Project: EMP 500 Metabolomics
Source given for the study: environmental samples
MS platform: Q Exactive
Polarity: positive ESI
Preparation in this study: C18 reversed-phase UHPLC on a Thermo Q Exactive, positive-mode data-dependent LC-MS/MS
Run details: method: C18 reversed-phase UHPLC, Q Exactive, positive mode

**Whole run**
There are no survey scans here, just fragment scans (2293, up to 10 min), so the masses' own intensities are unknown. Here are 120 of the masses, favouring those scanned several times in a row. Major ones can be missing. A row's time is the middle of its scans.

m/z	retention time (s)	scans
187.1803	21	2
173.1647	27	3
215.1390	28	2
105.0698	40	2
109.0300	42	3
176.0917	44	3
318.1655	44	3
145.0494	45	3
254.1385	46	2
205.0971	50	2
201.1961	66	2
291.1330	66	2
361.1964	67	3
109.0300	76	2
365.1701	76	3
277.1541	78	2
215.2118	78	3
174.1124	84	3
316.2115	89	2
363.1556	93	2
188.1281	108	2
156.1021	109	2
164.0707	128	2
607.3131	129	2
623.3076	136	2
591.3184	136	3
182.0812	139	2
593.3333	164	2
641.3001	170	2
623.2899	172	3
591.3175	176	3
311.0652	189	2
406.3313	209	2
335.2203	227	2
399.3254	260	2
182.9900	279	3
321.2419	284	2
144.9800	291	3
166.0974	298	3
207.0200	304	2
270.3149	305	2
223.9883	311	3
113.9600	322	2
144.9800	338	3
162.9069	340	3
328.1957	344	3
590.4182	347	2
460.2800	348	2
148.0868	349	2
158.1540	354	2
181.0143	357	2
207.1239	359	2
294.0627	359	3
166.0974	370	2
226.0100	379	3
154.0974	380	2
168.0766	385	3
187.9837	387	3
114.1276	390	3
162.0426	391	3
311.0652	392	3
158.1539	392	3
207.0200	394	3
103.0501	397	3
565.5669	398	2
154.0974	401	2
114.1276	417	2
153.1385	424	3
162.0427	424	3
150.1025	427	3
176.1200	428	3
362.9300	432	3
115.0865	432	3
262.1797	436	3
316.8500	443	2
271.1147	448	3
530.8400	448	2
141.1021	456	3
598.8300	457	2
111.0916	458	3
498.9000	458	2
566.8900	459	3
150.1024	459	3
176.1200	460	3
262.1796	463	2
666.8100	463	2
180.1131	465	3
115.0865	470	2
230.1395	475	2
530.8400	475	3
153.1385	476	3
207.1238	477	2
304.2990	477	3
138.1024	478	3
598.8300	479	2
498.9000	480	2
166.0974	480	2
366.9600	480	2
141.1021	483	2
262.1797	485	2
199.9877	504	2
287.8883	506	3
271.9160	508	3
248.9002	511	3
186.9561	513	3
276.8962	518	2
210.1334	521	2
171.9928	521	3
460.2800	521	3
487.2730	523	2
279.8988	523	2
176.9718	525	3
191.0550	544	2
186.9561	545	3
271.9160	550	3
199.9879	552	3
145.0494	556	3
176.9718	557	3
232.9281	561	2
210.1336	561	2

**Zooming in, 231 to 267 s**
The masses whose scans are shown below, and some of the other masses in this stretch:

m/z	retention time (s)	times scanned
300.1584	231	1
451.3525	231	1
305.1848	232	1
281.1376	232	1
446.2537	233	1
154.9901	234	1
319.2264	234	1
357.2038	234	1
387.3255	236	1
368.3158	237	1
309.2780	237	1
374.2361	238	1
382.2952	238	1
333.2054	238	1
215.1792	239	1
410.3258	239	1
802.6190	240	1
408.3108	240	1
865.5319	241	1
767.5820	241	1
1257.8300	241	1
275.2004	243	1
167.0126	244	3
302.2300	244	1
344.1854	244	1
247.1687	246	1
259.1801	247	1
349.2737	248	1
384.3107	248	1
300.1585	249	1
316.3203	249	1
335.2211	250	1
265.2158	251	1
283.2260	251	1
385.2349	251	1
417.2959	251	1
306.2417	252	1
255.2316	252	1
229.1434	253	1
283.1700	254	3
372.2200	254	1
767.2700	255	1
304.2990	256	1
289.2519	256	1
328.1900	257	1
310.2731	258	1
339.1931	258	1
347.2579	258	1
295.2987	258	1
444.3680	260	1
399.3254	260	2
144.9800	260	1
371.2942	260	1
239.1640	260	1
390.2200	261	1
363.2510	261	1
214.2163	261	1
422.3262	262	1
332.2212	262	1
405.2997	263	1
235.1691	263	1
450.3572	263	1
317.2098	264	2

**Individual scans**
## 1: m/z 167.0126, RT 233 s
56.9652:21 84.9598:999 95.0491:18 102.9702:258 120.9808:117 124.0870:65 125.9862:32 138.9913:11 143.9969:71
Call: Likely inorganic or metal-containing ion.

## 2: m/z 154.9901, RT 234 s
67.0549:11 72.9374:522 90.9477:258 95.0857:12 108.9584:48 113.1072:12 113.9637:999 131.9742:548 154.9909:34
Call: Likely inorganic or metal-containing ion.

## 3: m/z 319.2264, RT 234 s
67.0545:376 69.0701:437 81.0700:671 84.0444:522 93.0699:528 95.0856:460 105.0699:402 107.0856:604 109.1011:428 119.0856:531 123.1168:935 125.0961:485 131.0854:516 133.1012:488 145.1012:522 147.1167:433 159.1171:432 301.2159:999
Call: The ion is C20H31O3+.
Annotated peaks: 67.0545 = C5H7+ | 69.0701 = C5H9+ | 81.0700 = C6H9+ | 93.0699 = C7H9+ | 95.0856 = C7H11+ | 105.0699 = C8H9+ | 107.0856 = C8H11+ | 109.1011 = C8H13+ | 119.0856 = C9H11+ | 123.1168 = C9H15+ loss of C11H16O3 | 125.0961 = C8H13O+ loss of C12H18O2 | 131.0854 = C10H11+ loss of C10H20O3 | 133.1012 = C10H13+ loss of C10H18O3 | 145.1012 = C11H13+ loss of C9H18O3 | 147.1167 = C11H15+ loss of C9H16O3 | 159.1171 = C12H15+ loss of C8H16O3 | 301.2159 = C20H29O2+ loss of H2O

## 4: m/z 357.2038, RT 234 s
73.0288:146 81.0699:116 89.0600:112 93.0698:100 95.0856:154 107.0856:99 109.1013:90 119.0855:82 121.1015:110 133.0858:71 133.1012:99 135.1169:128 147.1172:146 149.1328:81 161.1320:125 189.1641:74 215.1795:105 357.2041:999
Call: C20H30NaO4+; most likely C20H30O4 as [M+Na]+. No structure assigned.
Annotated peaks: 73.0288 = C3H5O2+ | 81.0699 = C6H9+ | 93.0698 = C7H9+ | 95.0856 = C7H11+ | 107.0856 = C8H11+ | 109.1013 = C8H13+ | 119.0855 = C9H11+ | 121.1015 = C9H13+ | 133.1012 = C10H13+ | 135.1169 = C10H15+ | 147.1172 = C11H15+ | 149.1328 = C11H17+ | 161.1320 = C12H17+ loss of C8H13NaO4 | 189.1641 = C14H21+ loss of C6H9NaO4 | 215.1795 = C16H23+ loss of C4H7NaO4 | 357.2041 = C20H30NaO4+ precursor

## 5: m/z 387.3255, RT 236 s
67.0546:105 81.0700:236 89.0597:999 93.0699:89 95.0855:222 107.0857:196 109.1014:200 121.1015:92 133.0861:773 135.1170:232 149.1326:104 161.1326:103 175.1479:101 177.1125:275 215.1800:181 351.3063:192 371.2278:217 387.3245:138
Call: Best ion formula, uncertain: C26H43O2+.
Annotated peaks: 67.0546 = C5H7+ | 81.0700 = C6H9+ | 93.0699 = C7H9+ | 95.0855 = C7H11+ | 107.0857 = C8H11+ | 109.1014 = C8H13+ | 121.1015 = C9H13+ | 135.1170 = C10H15+ | 149.1326 = C11H17+ | 161.1326 = C12H17+ | 175.1479 = C13H19+ | 215.1800 = C16H23+ loss of C10H20O2 | 387.3245 = C26H43O2+ precursor

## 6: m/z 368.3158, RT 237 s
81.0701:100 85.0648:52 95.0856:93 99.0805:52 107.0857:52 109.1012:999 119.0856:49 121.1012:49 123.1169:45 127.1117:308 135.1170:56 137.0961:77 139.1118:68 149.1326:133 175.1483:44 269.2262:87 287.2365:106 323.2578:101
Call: C22H42NO3+; most likely C22H38O3 as [M+NH4]+. No structure assigned.
Annotated peaks: 81.0701 = C6H9+ | 85.0648 = C5H9O+ | 95.0856 = C7H11+ | 99.0805 = C6H11O+ | 107.0857 = C8H11+ | 109.1012 = C8H13+ | 119.0856 = C9H11+ | 121.1012 = C9H13+ | 123.1169 = C9H15+ | 127.1117 = C8H15O+ | 135.1170 = C10H15+ | 137.0961 = C9H13O+ | 139.1118 = C9H15O+ | 149.1326 = C11H17+ | 175.1483 = C13H19+ | 269.2262 = C20H29+ | 287.2365 = C20H31O+ | 323.2578 = C20H35O3+ loss of C2H7N

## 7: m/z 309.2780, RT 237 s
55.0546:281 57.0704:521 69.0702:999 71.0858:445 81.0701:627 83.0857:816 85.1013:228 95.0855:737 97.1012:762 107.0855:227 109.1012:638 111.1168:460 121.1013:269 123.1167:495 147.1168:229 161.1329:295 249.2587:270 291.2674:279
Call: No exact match. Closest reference: FA 16:1 ([M+H]+ 255.2319), shifted by +54.0470 (+C4H6). (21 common, 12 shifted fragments) So [M+H]+ of C20H36O2. The link is tentative.
Annotated peaks: 55.0546 = C4H7+ | 57.0704 = C4H9+ | 69.0702 = C5H9+ | 71.0858 = C5H11+ | 81.0701 = C6H9+ | 83.0857 = C6H11+ | 85.1013 = C6H13+ | 95.0855 = C7H11+ | 97.1012 = C7H13+ | 107.0855 = C8H11+ | 109.1012 = C8H13+ | 111.1168 = C8H15+ loss of C12H22O2 | 121.1013 = C9H13+ loss of C11H24O2 | 123.1167 = C9H15+ loss of C11H22O2 | 147.1168 = C11H15+ | 161.1329 = C12H17+ | 291.2674 = C20H35O+ loss of H2O

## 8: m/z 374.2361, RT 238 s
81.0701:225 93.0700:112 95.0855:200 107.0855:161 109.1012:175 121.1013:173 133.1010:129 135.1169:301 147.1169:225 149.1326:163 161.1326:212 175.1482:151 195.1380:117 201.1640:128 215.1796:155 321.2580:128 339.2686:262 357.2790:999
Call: Small ions: 161.1326 C12H17+, 149.1326 C11H17+, 147.1169 C11H15+, 135.1169 C10H15+, 133.1010 C10H13+, 121.1013 C9H13+, 109.1012 C8H13+, 107.0855 C8H11+, 95.0855 C7H11+, 93.0700 C7H9+, 81.0701 C6H9+.

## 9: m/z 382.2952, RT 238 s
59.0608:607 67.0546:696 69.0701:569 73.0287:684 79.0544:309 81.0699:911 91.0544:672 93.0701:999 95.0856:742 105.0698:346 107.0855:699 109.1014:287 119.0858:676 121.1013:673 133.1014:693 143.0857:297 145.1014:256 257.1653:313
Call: C22H40NO4+; most likely C22H36O4 as [M+NH4]+. No structure assigned.
Ranked candidates for C22H36O4 [M+NH4]+: Ciprostene (calcium salt), CCCCCC(O)C=CC1C(O)CC2(C)CC(=CCCCC(=O)O)CC12, p=0.08 | something else, p=0.92
Annotated peaks: 67.0546 = C5H7+ | 69.0701 = C5H9+ | 73.0287 = C3H5O2+ | 79.0544 = C6H7+ | 81.0699 = C6H9+ | 91.0544 = C7H7+ | 93.0701 = C7H9+ | 95.0856 = C7H11+ | 105.0698 = C8H9+ | 107.0855 = C8H11+ | 109.1014 = C8H13+ | 119.0858 = C9H11+ | 121.1013 = C9H13+ | 133.1014 = C10H13+ | 143.0857 = C11H11+ | 145.1014 = C11H13+

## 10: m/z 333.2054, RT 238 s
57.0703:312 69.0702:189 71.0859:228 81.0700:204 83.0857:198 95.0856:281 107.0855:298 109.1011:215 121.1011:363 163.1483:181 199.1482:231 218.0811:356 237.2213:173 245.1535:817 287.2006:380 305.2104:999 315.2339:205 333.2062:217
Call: C20H29O4+; most likely C20H28O4 as [M+H]+. No structure assigned.
Ranked candidates for C20H28O4 [M+H]+: Gibberellin A12, C=C1CC23CC1CCC2C1(C)CCCC(C)(C(=O)O)C1C3C(=O)O, p=0.18 | something else, p=0.82
Annotated peaks: 57.0703 = C4H9+ | 69.0702 = C5H9+ | 71.0859 = C5H11+ | 81.0700 = C6H9+ | 83.0857 = C6H11+ | 95.0856 = C7H11+ | 107.0855 = C8H11+ | 109.1011 = C8H13+ | 121.1011 = C9H13+ | 163.1483 = C12H19+ loss of C8H10O4 | 199.1482 = C15H19+ loss of C5H10O4 | 245.1535 = C16H21O2+ loss of C4H8O2 | 287.2006 = C19H27O2+ loss of CH2O2 | 305.2104 = C19H29O3+ loss of CO | 333.2062 = C20H29O4+ precursor

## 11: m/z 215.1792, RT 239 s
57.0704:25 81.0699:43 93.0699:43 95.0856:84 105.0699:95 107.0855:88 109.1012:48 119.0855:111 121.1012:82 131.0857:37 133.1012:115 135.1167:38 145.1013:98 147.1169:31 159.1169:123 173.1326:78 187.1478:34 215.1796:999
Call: The ion is C16H23+.
Annotated peaks: 57.0704 = C4H9+ loss of C12H14 | 81.0699 = C6H9+ loss of C10H14 | 93.0699 = C7H9+ loss of C9H14 | 95.0856 = C7H11+ loss of C9H12 | 105.0699 = C8H9+ loss of C8H14 | 107.0855 = C8H11+ loss of C8H12 | 109.1012 = C8H13+ loss of C8H10 | 119.0855 = C9H11+ loss of C7H12 | 121.1012 = C9H13+ loss of C7H10 | 131.0857 = C10H11+ loss of C6H12 | 133.1012 = C10H13+ loss of C6H10 | 135.1167 = C10H15+ loss of C6H8 | 145.1013 = C11H13+ loss of C5H10 | 147.1169 = C11H15+ loss of C5H8 | 159.1169 = C12H15+ loss of C4H8 | 173.1326 = C13H17+ loss of C3H6 | 187.1478 = C14H19+ loss of C2H4 | 215.1796 = C16H23+ precursor

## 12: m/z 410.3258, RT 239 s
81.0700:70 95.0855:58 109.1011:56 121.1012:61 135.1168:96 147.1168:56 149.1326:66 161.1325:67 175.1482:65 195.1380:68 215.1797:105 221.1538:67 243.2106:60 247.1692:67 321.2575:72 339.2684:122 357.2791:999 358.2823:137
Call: C24H40O4, seen as [M+NH4]+. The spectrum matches Deoxycholic acid, CC(CCC(=O)O)C1CCC2C3CCC4CC(O)CCC4(C)C3CC(O)C12C (MSI level 2). Could also be ChenoDeoxyCholic acid (CC(CCC(=O)O)C1CCC2C3C(O)CC4CC(O)CCC4(C)C3CCC12C). Belongs to Lipids and lipid-like molecules / Steroids and steroid derivatives.
Annotated peaks: 81.0700 = C6H9+ | 95.0855 = C7H11+ | 109.1011 = C8H13+ | 121.1012 = C9H13+ | 135.1168 = C10H15+ | 147.1168 = C11H15+ | 149.1326 = C11H17+ | 161.1325 = C12H17+ | 175.1482 = C13H19+ | 195.1380 = C12H19O2+ | 215.1797 = C16H23+ | 221.1538 = C14H21O2+ loss of C10H23NO2 | 321.2575 = C24H33+ | 339.2684 = C24H35O+ | 357.2791 = C24H37O2+ loss of 2 H2O + NH3

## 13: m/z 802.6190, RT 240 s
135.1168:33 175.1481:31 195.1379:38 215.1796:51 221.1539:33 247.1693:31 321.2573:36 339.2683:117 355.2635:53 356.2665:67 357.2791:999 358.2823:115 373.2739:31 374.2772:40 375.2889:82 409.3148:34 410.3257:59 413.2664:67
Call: Comes out with scan 12, and the two masses fit one molecule, C24H40O4, as [M+NH4]+ there and [2M+NH4]+ here. The ion is then C48H84NO8+.
Annotated peaks: 215.1796 = C16H23+ | 339.2683 = C24H35O+ | 355.2635 = C24H35O2+ | 357.2791 = C24H37O2+ | 375.2889 = C24H39O3+ | 410.3257 = C24H44NO4+

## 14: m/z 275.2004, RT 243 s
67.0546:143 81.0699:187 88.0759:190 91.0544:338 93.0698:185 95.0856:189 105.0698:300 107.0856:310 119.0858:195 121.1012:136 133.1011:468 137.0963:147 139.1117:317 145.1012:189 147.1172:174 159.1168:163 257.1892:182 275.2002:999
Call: The ion is C18H27O2+. Likely class: Fatty Acyls.
Annotated peaks: 67.0546 = C5H7+ | 81.0699 = C6H9+ loss of C12H18O2 | 91.0544 = C7H7+ loss of C11H20O2 | 93.0698 = C7H9+ loss of C11H18O2 | 95.0856 = C7H11+ loss of C11H16O2 | 105.0698 = C8H9+ loss of C10H18O2 | 107.0856 = C8H11+ loss of C10H16O2 | 119.0858 = C9H11+ loss of C9H16O2 | 121.1012 = C9H13+ loss of C9H14O2 | 133.1011 = C10H13+ loss of C8H14O2 | 137.0963 = C9H13O+ loss of C9H14O | 139.1117 = C9H15O+ loss of C9H12O | 145.1012 = C11H13+ loss of C7H14O2 | 147.1172 = C11H15+ loss of C7H12O2 | 159.1168 = C12H15+ loss of C6H12O2 | 257.1892 = C18H25O+ loss of H2O | 275.2002 = C18H27O2+ precursor

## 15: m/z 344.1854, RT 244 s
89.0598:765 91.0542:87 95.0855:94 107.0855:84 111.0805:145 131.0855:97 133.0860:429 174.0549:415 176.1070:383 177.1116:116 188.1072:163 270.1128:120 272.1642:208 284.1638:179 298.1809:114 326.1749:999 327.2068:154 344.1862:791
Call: The ion is C20H26NO4+.
Annotated peaks: 91.0542 = C7H7+ | 95.0855 = C7H11+ | 107.0855 = C8H11+ | 111.0805 = C7H11O+ | 131.0855 = C10H11+ | 174.0549 = C10H8NO2+ loss of C10H18O2 | 176.1070 = C11H14NO+ loss of C9H12O3 | 188.1072 = C12H14NO+ loss of C8H12O3 | 270.1128 = C16H16NO3+ loss of C4H10O | 272.1642 = C17H22NO2+ loss of C3H4O2 | 284.1638 = C18H22NO2+ loss of C2H4O2 | 298.1809 = C19H24NO2+ loss of CH2O2 | 326.1749 = C20H24NO3+ loss of H2O | 344.1862 = C20H26NO4+ precursor

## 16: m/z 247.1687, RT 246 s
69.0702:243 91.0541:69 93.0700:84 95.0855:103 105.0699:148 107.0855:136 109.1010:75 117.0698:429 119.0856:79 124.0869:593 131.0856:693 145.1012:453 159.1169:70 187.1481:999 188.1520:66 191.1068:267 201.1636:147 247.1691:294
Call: The ion is C16H23O2+.
Annotated peaks: 69.0702 = C5H9+ loss of C11H14O2 | 91.0541 = C7H7+ loss of C9H16O2 | 93.0700 = C7H9+ loss of C9H14O2 | 95.0855 = C7H11+ loss of C9H12O2 | 105.0699 = C8H9+ loss of C8H14O2 | 107.0855 = C8H11+ loss of C8H12O2 | 109.1010 = C8H13+ loss of C8H10O2 | 117.0698 = C9H9+ loss of C7H14O2 | 119.0856 = C9H11+ loss of C7H12O2 | 131.0856 = C10H11+ loss of C6H12O2 | 145.1012 = C11H13+ loss of C5H10O2 | 159.1169 = C12H15+ loss of C4H8O2 | 187.1481 = C14H19+ loss of C2H4O2 | 191.1068 = C12H15O2+ loss of C4H8 | 201.1636 = C15H21+ loss of CH2O2 | 247.1691 = C16H23O2+ precursor

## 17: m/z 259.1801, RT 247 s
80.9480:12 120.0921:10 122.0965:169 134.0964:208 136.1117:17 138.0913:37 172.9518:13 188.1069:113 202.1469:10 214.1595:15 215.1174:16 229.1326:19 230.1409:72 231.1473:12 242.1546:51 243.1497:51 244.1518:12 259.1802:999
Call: The ion is C16H23N2O+.
Ranked candidates for C16H22N2O [M+H]+: CCC1=C(C)C(=O)NC1=Cc1[nH]c(C)c(CC)c1C, p=0.11 | something else, p=0.89
Annotated peaks: 122.0965 = C8H12N+ loss of C8H11NO | 134.0964 = C9H12N+ loss of C7H11NO | 136.1117 = C9H14N+ loss of C7H9NO | 138.0913 = C8H12NO+ loss of C8H11N | 188.1069 = C12H14NO+ loss of C4H9N | 214.1595 = C15H20N+ loss of CH3NO | 215.1174 = C13H15N2O+ loss of C3H8 | 229.1326 = C14H17N2O+ loss of C2H6 | 230.1409 = C14H18N2O+• | 242.1546 = C16H20NO+ loss of NH3 | 243.1497 = C15H19N2O+ loss of CH4 | 259.1802 = C16H23N2O+ precursor

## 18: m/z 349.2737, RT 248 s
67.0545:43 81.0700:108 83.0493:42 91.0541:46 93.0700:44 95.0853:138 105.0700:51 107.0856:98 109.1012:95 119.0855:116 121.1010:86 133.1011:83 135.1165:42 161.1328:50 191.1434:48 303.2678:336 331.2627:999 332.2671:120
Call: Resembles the [M+H-2H2O]+ spectrum of FA 18:2;O3 (m/z 293.2111); the precursor differs by +C4H8. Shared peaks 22, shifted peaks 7. That gives C22H37O3+. The formula is firmer than the structure.
Annotated peaks: 67.0545 = C5H7+ | 81.0700 = C6H9+ | 91.0541 = C7H7+ | 93.0700 = C7H9+ | 95.0853 = C7H11+ | 105.0700 = C8H9+ | 107.0856 = C8H11+ | 109.1012 = C8H13+ | 119.0855 = C9H11+ | 121.1010 = C9H13+ | 133.1011 = C10H13+ | 135.1165 = C10H15+ | 161.1328 = C12H17+ loss of C10H20O3 | 191.1434 = C13H19O+ loss of C9H18O2 | 303.2678 = C21H35O+ loss of CH2O2 | 331.2627 = C22H35O2+ loss of H2O

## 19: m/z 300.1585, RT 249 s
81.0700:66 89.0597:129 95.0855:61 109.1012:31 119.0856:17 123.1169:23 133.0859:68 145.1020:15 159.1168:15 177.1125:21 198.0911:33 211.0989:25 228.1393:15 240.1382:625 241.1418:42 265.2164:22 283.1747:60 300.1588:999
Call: Best ion formula, uncertain: C18H22NO3+.
Annotated peaks: 81.0700 = C6H9+ | 95.0855 = C7H11+ | 109.1012 = C8H13+ loss of C10H9NO3 | 198.0911 = C13H12NO+ loss of C5H10O2 | 240.1382 = C16H18NO+ loss of C2H4O2 | 300.1588 = C18H22NO3+ precursor

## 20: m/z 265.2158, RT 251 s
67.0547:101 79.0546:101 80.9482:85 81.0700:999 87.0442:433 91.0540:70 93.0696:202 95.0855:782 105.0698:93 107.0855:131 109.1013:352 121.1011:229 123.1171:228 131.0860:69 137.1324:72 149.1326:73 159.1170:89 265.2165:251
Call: The ion is C17H29O2+. Likely class: Fatty Acyls.
Annotated peaks: 67.0547 = C5H7+ loss of C12H22O2 | 79.0546 = C6H7+ loss of C11H22O2 | 81.0700 = C6H9+ loss of C11H20O2 | 87.0442 = C4H7O2+ loss of C13H22 | 91.0540 = C7H7+ loss of C10H22O2 | 93.0696 = C7H9+ loss of C10H20O2 | 95.0855 = C7H11+ loss of C10H18O2 | 105.0698 = C8H9+ loss of C9H20O2 | 107.0855 = C8H11+ loss of C9H18O2 | 109.1013 = C8H13+ loss of C9H16O2 | 121.1011 = C9H13+ loss of C8H16O2 | 123.1171 = C9H15+ loss of C8H14O2 | 131.0860 = C10H11+ | 137.1324 = C10H17+ loss of C7H12O2 | 149.1326 = C11H17+ loss of C6H12O2 | 265.2165 = C17H29O2+ precursor

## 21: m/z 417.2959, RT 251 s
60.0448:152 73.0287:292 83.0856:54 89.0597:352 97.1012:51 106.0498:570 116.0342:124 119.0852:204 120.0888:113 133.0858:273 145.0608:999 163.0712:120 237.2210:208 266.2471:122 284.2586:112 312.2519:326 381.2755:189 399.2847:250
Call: C21H41N2O6+; most likely C21H40N2O6 as [M+H]+. No structure assigned. Likely class: Carboxylic acids and derivatives.
Ranked candidates for C21H40N2O6 [M+H]+: CCCCCCCCCCCCCC(O)CC(=O)NCC(=O)NC(CO)C(=O)O (in silico), p=0.15 | CC(C)CCCCCCCCCCC(O)CC(=O)NCC(=O)NC(CO)C(=O)O (in silico), p=0.06 | something else, p=0.79
Annotated peaks: 60.0448 = C2H6NO+ | 73.0287 = C3H5O2+ | 83.0856 = C6H11+ | 97.1012 = C7H13+ | 106.0498 = C3H8NO3+ | 116.0342 = C4H6NO3+ | 119.0852 = C9H11+ | 145.0608 = C5H9N2O3+ | 163.0712 = C5H11N2O4+ | 237.2210 = C16H29O+ loss of C5H12N2O5 | 266.2471 = C17H32NO+ loss of C4H9NO5 | 284.2586 = C17H34NO2+ loss of C4H7NO4 | 312.2519 = C18H34NO3+ loss of C3H7NO3 | 381.2755 = C21H37N2O4+ loss of 2 H2O | 399.2847 = C21H39N2O5+ loss of H2O

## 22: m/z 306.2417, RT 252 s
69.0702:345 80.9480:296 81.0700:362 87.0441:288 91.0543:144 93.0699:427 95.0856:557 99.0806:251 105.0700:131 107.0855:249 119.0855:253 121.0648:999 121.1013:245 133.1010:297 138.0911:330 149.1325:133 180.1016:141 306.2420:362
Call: Level 3: C19H31NO2 | [M+H]+ | CCCCCCCCCCC(=O)NCCc1ccc(O)cc1 or isomer The spectrum does not place double bonds or branches.
Annotated peaks: 69.0702 = C5H9+ | 81.0700 = C6H9+ | 91.0543 = C7H7+ | 93.0699 = C7H9+ | 95.0856 = C7H11+ | 99.0806 = C6H11O+ | 105.0700 = C8H9+ | 107.0855 = C8H11+ loss of C11H21NO2 | 119.0855 = C9H11+ loss of C10H21NO2 | 121.0648 = C8H9O+ loss of C11H23NO | 121.1013 = C9H13+ loss of C10H19NO2 | 133.1010 = C10H13+ loss of C9H19NO2 | 138.0911 = C8H12NO+ loss of C11H20O | 149.1325 = C11H17+ loss of C8H15NO2 | 180.1016 = C10H14NO2+ loss of C9H18 | 306.2420 = C19H32NO2+ precursor

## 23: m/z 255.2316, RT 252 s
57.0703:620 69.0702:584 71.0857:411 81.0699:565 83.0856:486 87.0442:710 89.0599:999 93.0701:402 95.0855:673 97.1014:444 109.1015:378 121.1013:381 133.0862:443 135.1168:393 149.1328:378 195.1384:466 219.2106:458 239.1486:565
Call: C16H31O2+; most likely C16H30O2 as [M+H]+. No structure assigned.
Annotated peaks: 57.0703 = C4H9+ loss of C12H22O2 | 69.0702 = C5H9+ loss of C11H22O2 | 71.0857 = C5H11+ loss of C11H20O2 | 81.0699 = C6H9+ loss of C10H22O2 | 83.0856 = C6H11+ loss of C10H20O2 | 87.0442 = C4H7O2+ loss of C12H24 | 93.0701 = C7H9+ | 95.0855 = C7H11+ loss of C9H20O2 | 97.1014 = C7H13+ loss of C9H18O2 | 109.1015 = C8H13+ loss of C8H18O2 | 121.1013 = C9H13+ | 135.1168 = C10H15+ | 219.2106 = C16H27+ loss of 2 H2O

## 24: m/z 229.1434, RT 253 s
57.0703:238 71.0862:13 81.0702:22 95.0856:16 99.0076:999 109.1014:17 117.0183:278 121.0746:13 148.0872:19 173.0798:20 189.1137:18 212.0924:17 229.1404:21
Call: C12H21O4+; most likely C12H20O4 as [M+H]+. No structure assigned. Likely class: Fatty Acyls.
Annotated peaks: 57.0703 = C4H9+ loss of C8H12O4 | 99.0076 = C4H3O3+ loss of C8H18O | 117.0183 = C4H5O4+ loss of C8H16

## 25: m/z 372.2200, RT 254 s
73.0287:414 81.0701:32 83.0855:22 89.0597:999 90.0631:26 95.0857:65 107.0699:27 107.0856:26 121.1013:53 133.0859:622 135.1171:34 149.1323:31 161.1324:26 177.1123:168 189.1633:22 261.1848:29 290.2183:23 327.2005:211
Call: C15H34NO9+; most likely C15H30O9 as [M+NH4]+. No structure assigned. Likely class: Carboxylic acids and derivatives.
Ranked candidates for C15H30O9 [M+NH4]+: O=COCCOCCOCCOCCOCCOCCOCCO (in silico), p=0.22 | O=C(O)CCOCCOCCOCCOCCOCCOCCO, p=0.05 | something else, p=0.73
Annotated peaks: 73.0287 = C3H5O2+ | 89.0597 = C4H9O2+ | 95.0857 = C7H11+ | 121.1013 = C9H13+ | 133.0859 = C6H13O3+ | 177.1123 = C8H17O4+ loss of C7H17NO5 | 327.2005 = C14H31O8+ loss of CH3NO

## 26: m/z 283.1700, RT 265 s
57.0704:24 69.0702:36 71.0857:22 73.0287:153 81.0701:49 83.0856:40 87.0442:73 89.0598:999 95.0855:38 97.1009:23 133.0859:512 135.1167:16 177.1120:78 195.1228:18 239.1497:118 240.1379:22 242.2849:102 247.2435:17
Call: Small ions: 133.0859 C6H13O3+, 89.0598 C4H9O2+, 87.0442 C4H7O2+, 73.0287 C3H5O2+. Commonly read as 133.0859 (polyethylene glycol unit), 89.0598 (polyethylene glycol unit), though other structures fit.

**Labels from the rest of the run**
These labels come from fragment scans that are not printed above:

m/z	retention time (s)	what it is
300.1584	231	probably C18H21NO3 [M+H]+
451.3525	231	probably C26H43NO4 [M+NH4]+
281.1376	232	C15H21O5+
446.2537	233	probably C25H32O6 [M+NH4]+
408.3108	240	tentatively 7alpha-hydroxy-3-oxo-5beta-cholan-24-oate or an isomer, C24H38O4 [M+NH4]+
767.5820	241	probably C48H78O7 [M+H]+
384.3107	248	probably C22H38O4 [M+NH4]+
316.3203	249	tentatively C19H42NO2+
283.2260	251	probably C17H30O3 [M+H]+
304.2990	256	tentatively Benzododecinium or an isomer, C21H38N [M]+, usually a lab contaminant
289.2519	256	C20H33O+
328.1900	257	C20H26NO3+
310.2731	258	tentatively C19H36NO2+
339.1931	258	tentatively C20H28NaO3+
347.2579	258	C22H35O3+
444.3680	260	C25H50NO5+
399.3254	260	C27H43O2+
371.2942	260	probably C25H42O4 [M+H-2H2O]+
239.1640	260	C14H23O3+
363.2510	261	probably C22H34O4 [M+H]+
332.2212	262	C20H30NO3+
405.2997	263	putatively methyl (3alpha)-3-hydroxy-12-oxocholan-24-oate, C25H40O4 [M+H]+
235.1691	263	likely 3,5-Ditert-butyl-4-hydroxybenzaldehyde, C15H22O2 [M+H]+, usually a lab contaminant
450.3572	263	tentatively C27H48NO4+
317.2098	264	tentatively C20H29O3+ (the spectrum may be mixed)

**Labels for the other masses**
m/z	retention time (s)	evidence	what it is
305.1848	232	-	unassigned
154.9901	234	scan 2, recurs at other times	probably an inorganic or metal-containing ion (perhaps background, or a peak's tail)
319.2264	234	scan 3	C20H31O3+
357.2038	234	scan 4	probably C20H30O4 [M+Na]+
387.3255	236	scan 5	tentatively C26H43O2+
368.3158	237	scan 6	probably C22H38O3 [M+NH4]+
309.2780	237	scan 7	probably C20H36O2 [M+H]+
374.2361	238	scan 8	unassigned
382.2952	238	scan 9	probably C22H36O4 [M+NH4]+
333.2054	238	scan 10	probably C20H28O4 [M+H]+
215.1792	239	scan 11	C16H23+
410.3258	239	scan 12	putatively Deoxycholic acid or an isomer, C24H40O4 [M+NH4]+
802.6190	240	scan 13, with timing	probably [2M+NH4]+ of the molecule that gives 410.3258 (putatively Deoxycholic acid or an isomer)
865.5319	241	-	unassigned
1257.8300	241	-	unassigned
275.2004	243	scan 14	C18H27O2+
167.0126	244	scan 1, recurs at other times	probably an inorganic or metal-containing ion (perhaps background, or a peak's tail)
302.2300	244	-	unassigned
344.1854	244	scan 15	C20H26NO4+
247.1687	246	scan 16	C16H23O2+
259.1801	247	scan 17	C16H23N2O+
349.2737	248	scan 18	C22H37O3+
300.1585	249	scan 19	tentatively C18H22NO3+
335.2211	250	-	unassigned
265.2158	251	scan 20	C17H29O2+
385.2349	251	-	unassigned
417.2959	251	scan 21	probably C21H40N2O6 [M+H]+
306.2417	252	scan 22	tentatively CCCCCCCCCCC(=O)NCCc1ccc(O)cc1 or an isomer, C19H31NO2 [M+H]+
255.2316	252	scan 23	probably C16H30O2 [M+H]+
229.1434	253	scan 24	probably C12H20O4 [M+H]+
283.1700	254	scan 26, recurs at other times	unassigned (perhaps background, or a peak's tail)
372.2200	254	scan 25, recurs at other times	probably C15H30O9 [M+NH4]+ (perhaps background, or a peak's tail)
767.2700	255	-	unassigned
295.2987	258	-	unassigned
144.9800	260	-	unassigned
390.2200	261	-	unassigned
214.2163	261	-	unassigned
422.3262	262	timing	probably [M+NH4]+ of the molecule that gives 405.2997 (C25H40O4)

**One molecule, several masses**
- At 239 s, 2 masses probably come from one molecule, putatively Deoxycholic acid or an isomer (C24H40O4): 410.3258 [M+NH4]+ and 802.6190 [2M+NH4]+.
- At 263 s, 2 masses probably come from one molecule, putatively methyl (3alpha)-3-hydroxy-12-oxocholan-24-oate (C25H40O4): 405.2997 [M+H]+ and 422.3262 [M+NH4]+.